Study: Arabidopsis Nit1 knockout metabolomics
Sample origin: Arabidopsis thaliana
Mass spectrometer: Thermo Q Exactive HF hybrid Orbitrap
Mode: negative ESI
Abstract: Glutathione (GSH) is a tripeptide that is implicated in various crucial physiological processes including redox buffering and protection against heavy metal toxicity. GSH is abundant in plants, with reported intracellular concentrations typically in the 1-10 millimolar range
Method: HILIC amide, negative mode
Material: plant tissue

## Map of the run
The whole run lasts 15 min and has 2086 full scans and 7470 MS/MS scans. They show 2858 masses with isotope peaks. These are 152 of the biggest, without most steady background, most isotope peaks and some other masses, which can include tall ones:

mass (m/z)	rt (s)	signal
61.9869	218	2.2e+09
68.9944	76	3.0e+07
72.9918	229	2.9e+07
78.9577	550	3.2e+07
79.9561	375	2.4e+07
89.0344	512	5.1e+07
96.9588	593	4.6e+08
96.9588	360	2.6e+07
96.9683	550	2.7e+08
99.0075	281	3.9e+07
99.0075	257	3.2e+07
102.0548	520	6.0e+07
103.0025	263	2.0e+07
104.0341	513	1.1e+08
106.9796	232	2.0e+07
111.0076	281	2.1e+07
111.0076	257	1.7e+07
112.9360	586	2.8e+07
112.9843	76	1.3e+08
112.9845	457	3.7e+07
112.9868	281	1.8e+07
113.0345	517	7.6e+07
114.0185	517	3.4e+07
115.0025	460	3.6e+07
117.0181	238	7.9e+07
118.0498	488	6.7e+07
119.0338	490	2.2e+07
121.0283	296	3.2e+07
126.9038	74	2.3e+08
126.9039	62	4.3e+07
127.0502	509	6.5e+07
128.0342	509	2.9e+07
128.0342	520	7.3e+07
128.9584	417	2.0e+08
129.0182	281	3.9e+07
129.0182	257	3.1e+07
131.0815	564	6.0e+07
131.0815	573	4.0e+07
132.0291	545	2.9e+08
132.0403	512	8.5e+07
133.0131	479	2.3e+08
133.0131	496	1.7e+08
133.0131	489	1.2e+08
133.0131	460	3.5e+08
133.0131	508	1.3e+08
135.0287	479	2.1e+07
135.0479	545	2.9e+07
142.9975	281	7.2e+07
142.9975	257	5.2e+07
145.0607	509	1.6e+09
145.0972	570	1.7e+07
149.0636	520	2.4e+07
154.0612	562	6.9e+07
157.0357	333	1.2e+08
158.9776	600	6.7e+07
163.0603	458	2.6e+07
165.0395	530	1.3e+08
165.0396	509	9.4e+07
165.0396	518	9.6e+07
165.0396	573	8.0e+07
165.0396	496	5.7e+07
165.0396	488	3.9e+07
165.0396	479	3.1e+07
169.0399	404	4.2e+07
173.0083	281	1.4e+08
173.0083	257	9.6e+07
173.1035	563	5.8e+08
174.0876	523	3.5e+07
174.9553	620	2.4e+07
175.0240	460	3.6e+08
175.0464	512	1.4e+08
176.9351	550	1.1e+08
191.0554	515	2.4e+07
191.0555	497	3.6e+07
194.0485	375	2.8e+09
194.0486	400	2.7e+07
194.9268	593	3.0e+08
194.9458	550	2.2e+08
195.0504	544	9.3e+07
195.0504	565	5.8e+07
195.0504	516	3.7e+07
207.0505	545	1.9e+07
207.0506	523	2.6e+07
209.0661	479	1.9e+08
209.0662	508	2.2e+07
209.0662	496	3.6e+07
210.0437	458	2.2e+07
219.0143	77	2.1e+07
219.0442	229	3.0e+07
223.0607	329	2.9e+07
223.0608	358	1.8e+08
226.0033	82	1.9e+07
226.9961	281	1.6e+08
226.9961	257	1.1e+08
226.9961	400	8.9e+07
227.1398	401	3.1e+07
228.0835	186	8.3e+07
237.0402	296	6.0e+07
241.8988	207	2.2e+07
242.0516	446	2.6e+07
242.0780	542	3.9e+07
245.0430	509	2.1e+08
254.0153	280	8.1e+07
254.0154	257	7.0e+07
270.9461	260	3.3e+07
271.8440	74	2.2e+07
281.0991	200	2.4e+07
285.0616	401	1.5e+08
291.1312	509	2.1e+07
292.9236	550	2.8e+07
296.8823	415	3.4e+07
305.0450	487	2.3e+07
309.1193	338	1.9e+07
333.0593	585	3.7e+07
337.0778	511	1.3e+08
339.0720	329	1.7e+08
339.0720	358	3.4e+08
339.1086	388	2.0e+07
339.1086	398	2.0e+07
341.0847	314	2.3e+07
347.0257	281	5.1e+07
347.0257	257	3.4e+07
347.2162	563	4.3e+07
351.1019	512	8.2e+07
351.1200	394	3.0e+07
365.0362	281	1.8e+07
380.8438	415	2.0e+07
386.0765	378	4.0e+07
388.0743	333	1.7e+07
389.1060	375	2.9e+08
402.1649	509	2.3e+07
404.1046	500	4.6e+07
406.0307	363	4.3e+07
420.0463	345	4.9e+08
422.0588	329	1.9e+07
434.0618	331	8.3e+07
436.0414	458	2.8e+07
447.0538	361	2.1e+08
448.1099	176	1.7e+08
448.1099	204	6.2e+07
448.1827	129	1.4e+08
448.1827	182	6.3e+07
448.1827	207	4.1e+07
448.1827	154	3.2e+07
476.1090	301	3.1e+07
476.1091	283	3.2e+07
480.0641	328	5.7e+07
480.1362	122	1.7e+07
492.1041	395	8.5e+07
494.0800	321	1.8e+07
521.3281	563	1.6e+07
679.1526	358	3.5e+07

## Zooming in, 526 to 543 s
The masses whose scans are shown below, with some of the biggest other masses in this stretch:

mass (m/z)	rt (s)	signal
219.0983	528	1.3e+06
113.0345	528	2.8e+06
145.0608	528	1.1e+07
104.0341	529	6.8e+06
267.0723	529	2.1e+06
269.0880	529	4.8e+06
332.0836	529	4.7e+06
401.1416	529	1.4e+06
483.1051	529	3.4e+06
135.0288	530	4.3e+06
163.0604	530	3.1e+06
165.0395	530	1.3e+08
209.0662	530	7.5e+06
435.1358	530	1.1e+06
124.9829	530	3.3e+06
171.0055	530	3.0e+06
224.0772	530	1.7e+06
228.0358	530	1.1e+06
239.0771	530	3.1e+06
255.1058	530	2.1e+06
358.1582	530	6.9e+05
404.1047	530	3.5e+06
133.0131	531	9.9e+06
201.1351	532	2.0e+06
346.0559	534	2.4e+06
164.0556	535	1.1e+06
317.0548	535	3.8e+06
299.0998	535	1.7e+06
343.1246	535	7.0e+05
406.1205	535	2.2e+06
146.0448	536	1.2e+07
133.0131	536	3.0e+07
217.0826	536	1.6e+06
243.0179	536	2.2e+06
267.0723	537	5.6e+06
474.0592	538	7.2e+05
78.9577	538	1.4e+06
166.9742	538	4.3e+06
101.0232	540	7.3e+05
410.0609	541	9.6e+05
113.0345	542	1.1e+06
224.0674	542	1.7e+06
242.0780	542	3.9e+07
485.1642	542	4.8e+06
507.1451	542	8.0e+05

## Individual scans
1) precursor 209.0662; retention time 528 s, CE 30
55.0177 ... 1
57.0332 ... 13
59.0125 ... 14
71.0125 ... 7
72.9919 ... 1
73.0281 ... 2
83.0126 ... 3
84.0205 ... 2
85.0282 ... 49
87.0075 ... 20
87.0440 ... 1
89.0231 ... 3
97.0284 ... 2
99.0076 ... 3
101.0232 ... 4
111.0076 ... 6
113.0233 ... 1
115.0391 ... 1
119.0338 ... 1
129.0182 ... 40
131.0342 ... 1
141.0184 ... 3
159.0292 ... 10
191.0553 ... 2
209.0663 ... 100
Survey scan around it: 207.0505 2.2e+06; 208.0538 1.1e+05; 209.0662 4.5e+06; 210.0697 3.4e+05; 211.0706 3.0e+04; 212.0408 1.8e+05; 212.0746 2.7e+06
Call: Ion formula C7H13O7-; adduct and structure open. Confidence 1.00.
Annotated peaks: 57.0332 C3H5O-; 59.0125 C2H3O2-; 71.0125 C3H3O2-; 83.0126 C4H3O2-; 85.0282 C4H5O2-; 87.0075 C3H3O3-; 89.0231 C3H5O3-; 97.0284 C5H5O2-; 99.0076 C4H3O3-; 101.0232 C4H5O3-; 111.0076 C5H3O3-; 129.0182 C5H5O4-; 141.0184 C6H5O4-; 159.0292 C6H7O5-; 191.0553 C7H11O6-; 209.0663 precursor

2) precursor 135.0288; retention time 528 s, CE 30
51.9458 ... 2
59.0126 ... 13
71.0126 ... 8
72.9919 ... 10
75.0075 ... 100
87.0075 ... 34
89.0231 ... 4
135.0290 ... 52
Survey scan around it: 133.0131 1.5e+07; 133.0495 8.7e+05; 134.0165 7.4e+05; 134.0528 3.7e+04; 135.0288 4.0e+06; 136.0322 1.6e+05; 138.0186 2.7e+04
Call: C4H8O5, seen as [M-H]-. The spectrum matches Threonic acid, O=C(O)C(O)C(O)CO (MSI level 2). Compound class: Organic oxygen compounds > Organooxygen compounds.
Annotated peaks: 59.0126 C2H3O2- acetate or sugar cross-ring ion; 71.0126 C3H3O2-; 72.9919 C2HO3-; 75.0075 C2H3O3-; 87.0075 C3H3O3-; 89.0231 C3H5O3-; 135.0290 precursor

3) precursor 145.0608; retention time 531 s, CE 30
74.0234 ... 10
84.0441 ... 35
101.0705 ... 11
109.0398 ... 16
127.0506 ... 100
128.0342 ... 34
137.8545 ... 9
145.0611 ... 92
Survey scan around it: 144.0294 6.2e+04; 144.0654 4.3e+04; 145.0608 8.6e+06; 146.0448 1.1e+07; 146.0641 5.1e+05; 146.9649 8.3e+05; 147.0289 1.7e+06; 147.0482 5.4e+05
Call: Putatively Glutamine (C5H10N2O3, [M-H]-): NC(=O)CCC(N)C(=O)O. Belongs to Organic acids and derivatives / Carboxylic acids and derivatives.
Annotated peaks: 74.0234 C2H4NO2- glycinate; 84.0441 C4H6NO-; 101.0705 C4H9N2O-; 109.0398 C5H5N2O-; 127.0506 C5H7N2O2-; 128.0342 C5H6NO3-; 145.0611 precursor

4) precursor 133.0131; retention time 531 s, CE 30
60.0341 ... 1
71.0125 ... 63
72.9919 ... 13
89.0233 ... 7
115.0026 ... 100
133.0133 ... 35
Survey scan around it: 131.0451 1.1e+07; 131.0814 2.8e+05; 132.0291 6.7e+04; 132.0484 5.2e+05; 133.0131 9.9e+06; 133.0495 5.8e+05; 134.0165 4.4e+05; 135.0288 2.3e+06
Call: Ion formula C4H5O5-; adduct and structure open. Confidence 0.92.
Annotated peaks: 71.0125 C3H3O2-; 72.9919 C2HO3-; 89.0233 C3H5O3-; 115.0026 C4H3O4-; 133.0133 precursor

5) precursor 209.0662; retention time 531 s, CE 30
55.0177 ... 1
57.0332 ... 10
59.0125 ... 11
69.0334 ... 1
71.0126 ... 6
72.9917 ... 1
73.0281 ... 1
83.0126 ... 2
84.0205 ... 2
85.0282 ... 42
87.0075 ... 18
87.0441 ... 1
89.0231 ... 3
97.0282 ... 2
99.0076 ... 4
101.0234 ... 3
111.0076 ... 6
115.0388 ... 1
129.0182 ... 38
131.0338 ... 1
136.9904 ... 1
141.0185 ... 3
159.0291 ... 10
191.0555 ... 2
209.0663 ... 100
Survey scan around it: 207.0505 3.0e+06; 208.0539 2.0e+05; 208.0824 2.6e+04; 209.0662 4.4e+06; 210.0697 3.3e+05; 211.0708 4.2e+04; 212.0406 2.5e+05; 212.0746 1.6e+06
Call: Ion formula C7H13O7-; adduct and structure open. Confidence 1.00.
Annotated peaks: 57.0332 C3H5O-; 59.0125 C2H3O2-; 71.0126 C3H3O2-; 83.0126 C4H3O2-; 85.0282 C4H5O2-; 87.0075 C3H3O3-; 89.0231 C3H5O3-; 99.0076 C4H3O3-; 101.0234 C4H5O3-; 111.0076 C5H3O3-; 129.0182 C5H5O4-; 141.0185 C6H5O4-; 159.0291 C6H7O5-; 209.0663 precursor

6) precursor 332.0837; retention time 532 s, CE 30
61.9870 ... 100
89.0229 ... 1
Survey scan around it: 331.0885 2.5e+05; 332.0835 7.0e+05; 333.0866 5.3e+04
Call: Ion formula C9H18NO12-; adduct and structure open. Confidence 0.97.

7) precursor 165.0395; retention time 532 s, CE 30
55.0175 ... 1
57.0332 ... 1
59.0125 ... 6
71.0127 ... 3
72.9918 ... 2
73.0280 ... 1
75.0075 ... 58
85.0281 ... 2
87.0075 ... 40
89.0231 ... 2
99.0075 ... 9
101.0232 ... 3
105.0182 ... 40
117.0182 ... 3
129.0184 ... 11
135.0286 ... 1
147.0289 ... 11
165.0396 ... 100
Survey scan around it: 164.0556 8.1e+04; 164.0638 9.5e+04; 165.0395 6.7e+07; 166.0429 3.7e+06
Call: Ion formula C5H9O6-; adduct and structure open. Confidence 1.00. Class: Organooxygen compounds.
Annotated peaks: 59.0125 C2H3O2-; 71.0127 C3H3O2-; 75.0075 C2H3O3-; 87.0075 C3H3O3-; 99.0075 C4H3O3-; 101.0232 C4H5O3-; 105.0182 C3H5O4-; 117.0182 C4H5O4-; 129.0184 C5H5O4-; 147.0289 C5H7O5-; 165.0396 precursor

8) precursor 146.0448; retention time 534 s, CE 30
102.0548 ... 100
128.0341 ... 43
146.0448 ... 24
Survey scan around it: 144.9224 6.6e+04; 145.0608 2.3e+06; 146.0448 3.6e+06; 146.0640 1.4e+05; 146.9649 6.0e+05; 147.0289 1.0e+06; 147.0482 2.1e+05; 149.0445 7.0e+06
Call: Ion formula C5H8NO4-; adduct and structure open. Confidence 1.00. Class: Carboxylic acids and derivatives.
Annotated peaks: 102.0548 C4H8NO2-; 128.0341 C5H6NO3-; 146.0448 precursor

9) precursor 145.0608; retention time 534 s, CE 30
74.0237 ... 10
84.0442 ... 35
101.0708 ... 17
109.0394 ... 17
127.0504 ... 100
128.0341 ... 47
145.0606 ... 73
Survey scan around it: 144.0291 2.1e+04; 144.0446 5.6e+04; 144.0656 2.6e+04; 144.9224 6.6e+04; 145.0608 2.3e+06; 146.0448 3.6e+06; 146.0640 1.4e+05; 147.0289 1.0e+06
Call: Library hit: Glutamine; C5H10N2O3; [M-H]-; NC(=O)CCC(N)C(=O)O. Class: Organic acids and derivatives > Carboxylic acids and derivatives.
Annotated peaks: 74.0237 C2H4NO2- glycinate; 84.0442 C4H6NO-; 101.0708 C4H9N2O-; 109.0394 C5H5N2O-; 127.0504 C5H7N2O2-; 128.0341 C5H6NO3-; 145.0606 precursor

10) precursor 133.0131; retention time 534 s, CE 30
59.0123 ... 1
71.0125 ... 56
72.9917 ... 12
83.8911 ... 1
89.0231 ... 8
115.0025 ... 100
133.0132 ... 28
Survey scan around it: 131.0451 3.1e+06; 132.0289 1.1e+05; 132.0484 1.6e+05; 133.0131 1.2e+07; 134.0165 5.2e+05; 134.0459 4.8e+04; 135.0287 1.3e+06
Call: Ion formula C4H5O5-; adduct and structure open. Confidence 0.92.
Annotated peaks: 71.0125 C3H3O2-; 72.9917 C2HO3-; 89.0231 C3H5O3-; 115.0025 C4H3O4-; 133.0132 precursor

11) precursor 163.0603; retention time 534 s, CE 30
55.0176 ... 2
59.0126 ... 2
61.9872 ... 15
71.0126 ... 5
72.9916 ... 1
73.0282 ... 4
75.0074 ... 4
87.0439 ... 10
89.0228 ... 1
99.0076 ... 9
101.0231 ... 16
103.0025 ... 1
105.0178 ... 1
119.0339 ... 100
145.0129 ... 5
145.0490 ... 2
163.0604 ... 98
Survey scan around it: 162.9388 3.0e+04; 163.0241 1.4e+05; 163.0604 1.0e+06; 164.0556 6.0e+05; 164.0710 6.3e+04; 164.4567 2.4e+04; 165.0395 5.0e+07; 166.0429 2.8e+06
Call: Tentative composition C6H11O5-. Confidence 0.83.
Annotated peaks: 71.0126 C3H3O2-; 73.0282 C3H5O2-; 87.0439 C4H7O2-; 99.0076 C4H3O3-; 101.0231 C4H5O3-; 119.0339 C4H7O4-; 163.0604 precursor

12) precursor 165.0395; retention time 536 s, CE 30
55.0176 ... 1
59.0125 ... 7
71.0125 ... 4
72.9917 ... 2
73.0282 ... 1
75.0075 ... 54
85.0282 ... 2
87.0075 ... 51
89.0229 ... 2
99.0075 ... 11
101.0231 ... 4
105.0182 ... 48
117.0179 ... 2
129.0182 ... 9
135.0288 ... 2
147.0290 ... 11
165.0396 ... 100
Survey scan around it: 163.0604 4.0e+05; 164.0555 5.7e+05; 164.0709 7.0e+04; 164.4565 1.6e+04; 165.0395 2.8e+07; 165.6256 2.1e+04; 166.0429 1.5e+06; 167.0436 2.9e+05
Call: Ion formula C5H9O6-; adduct and structure open. Confidence 1.00. Class: Organooxygen compounds.
Annotated peaks: 59.0125 C2H3O2-; 71.0125 C3H3O2-; 75.0075 C2H3O3-; 87.0075 C3H3O3-; 99.0075 C4H3O3-; 101.0231 C4H5O3-; 105.0182 C3H5O4-; 117.0179 C4H5O4-; 129.0182 C5H5O4-; 147.0290 C5H7O5-; 165.0396 precursor

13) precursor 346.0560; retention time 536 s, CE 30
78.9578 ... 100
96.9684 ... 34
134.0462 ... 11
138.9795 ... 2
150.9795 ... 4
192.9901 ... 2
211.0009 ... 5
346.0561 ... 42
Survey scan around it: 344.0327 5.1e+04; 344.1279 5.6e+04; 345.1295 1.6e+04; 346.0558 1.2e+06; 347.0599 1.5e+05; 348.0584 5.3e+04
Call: C10H14N5O7P, seen as [M-H]-. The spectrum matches adenosine 5'-monophosphate, Nc1ncnc2c1ncn2C1OC(COP(=O)(O)O)C(O)C1O (MSI level 2). Could also be 3'-AMP (Nc1ncnc2c1ncn2C1OC(CO)C(OP(=O)(O)O)C1O). (Nucleosides, nucleotides, and analogues / Purine nucleotides).
Annotated peaks: 78.9578 O3P-; 96.9684 H2O4P-; 134.0462 C5H4N5-; 346.0561 precursor

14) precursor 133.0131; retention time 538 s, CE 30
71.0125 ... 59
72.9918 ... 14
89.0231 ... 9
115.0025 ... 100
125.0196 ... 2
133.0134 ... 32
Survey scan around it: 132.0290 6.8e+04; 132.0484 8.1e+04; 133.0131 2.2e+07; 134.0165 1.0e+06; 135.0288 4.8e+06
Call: Ion formula C4H5O5-; adduct and structure open. Confidence 0.92.
Annotated peaks: 71.0125 C3H3O2-; 72.9918 C2HO3-; 89.0231 C3H5O3-; 115.0025 C4H3O4-; 133.0134 precursor

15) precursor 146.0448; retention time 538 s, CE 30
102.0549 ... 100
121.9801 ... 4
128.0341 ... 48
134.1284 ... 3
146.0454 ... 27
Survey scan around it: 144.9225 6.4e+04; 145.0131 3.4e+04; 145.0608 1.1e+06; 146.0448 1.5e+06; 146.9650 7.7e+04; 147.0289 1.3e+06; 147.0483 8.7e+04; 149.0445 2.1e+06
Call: Ion formula C5H8NO4-; adduct and structure open. Confidence 1.00.
Annotated peaks: 102.0549 C4H8NO2-; 128.0341 C5H6NO3-; 146.0454 precursor

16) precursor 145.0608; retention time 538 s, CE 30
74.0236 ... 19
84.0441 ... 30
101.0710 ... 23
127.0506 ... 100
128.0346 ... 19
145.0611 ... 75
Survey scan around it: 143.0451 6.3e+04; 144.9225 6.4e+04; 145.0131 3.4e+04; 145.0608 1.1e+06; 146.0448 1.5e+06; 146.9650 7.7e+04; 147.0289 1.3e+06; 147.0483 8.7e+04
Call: Glutamine, C5H10N2O3, [M-H]-, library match (level 2). SMILES NC(=O)CCC(N)C(=O)O. Class: Carboxylic acids and derivatives.
Annotated peaks: 74.0236 C2H4NO2- glycinate; 84.0441 C4H6NO-; 101.0710 C4H9N2O-; 127.0506 C5H7N2O2-; 128.0346 C5H6NO3-; 145.0611 precursor

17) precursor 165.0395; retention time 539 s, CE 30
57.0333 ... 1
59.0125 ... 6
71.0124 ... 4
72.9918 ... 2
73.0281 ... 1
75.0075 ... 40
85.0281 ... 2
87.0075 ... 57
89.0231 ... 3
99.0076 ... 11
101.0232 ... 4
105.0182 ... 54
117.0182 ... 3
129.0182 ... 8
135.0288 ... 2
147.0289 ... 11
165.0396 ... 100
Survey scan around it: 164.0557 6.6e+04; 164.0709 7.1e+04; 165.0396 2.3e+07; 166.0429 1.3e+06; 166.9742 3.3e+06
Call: Ion formula C5H9O6-; adduct and structure open. Confidence 1.00. Class: Organooxygen compounds.
Annotated peaks: 59.0125 C2H3O2-; 71.0124 C3H3O2-; 75.0075 C2H3O3-; 87.0075 C3H3O3-; 89.0231 C3H5O3-; 99.0076 C4H3O3-; 101.0232 C4H5O3-; 105.0182 C3H5O4-; 117.0182 C4H5O4-; 129.0182 C5H5O4-; 147.0289 C5H7O5-; 165.0396 precursor

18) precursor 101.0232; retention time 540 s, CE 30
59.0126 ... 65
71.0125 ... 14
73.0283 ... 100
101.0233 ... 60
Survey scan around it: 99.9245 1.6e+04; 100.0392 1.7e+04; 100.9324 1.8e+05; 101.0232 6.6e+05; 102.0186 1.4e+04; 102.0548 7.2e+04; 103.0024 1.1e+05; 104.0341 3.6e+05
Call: Ion formula C4H5O3-; adduct and structure open. Confidence 0.91.
Annotated peaks: 59.0126 C2H3O2-; 71.0125 C3H3O2-; 73.0283 C3H5O2-; 101.0233 precursor

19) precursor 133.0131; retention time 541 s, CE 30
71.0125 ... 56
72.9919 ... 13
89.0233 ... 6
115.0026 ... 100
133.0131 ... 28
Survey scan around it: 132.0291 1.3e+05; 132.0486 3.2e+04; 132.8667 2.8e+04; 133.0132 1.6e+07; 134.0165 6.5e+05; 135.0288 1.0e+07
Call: Ion formula C4H5O5-; adduct and structure open. Confidence 0.92.
Annotated peaks: 71.0125 C3H3O2-; 72.9919 C2HO3-; 89.0233 C3H5O3-; 115.0026 C4H3O4-; 133.0131 precursor

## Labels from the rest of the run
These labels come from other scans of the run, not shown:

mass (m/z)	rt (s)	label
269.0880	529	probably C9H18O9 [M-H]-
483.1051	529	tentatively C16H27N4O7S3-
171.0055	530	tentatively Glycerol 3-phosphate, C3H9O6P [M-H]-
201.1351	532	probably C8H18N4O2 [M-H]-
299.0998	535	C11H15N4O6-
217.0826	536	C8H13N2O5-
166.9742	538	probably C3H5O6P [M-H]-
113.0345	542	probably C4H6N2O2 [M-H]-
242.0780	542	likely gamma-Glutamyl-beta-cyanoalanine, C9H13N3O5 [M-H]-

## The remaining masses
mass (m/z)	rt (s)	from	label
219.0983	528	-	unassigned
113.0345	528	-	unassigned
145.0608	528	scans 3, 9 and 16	putatively Glutamine, C5H10N2O3 [M-H]-
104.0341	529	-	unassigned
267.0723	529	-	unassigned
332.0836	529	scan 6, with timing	probably [M+NO3]- of the molecule that gives 269.0880 (C9H18O9)
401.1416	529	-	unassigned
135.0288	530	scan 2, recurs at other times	putatively Threonic acid, C4H8O5 [M-H]- (perhaps background, or a peak's tail)
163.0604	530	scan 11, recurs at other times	tentatively C6H11O5- (perhaps background, or a peak's tail)
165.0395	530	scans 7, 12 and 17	C5H9O6-
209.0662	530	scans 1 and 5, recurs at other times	C7H13O7- (perhaps background, or a peak's tail)
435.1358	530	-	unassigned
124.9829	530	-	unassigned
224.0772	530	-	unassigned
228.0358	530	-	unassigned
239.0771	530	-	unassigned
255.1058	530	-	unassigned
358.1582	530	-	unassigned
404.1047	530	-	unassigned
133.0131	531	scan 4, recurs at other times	C4H5O5- (perhaps background, or a peak's tail)
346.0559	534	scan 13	putatively adenosine 5'-monophosphate or an isomer, C10H14N5O7P [M-H]-
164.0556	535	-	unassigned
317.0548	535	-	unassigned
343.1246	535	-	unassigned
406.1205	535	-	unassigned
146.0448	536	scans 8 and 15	C5H8NO4-
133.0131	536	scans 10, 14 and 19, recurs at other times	C4H5O5- (perhaps background, or a peak's tail)
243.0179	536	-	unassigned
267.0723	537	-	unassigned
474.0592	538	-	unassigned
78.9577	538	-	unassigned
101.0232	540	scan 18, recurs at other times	C4H5O3- (perhaps background, or a peak's tail)
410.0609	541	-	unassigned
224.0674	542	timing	probably [M-H-H2O]- of the molecule that gives 242.0780 (likely gamma-Glutamyl-beta-cyanoalanine)
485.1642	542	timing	probably [2M-H]- of the molecule that gives 242.0780 (likely gamma-Glutamyl-beta-cyanoalanine)
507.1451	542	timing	probably [2M+Na-2H]- of the molecule that gives 242.0780 (likely gamma-Glutamyl-beta-cyanoalanine)

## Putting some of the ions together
- At 529 s, 2 masses probably come from one molecule, C9H18O9: 269.0880 [M-H]- and 332.0836 [M+NO3]-.
- At 542 s, 4 masses probably come from one molecule, likely gamma-Glutamyl-beta-cyanoalanine (C9H13N3O5): 242.0780 [M-H]-, 224.0674 [M-H-H2O]-, 485.1642 [2M-H]- and 507.1451 [2M+Na-2H]-.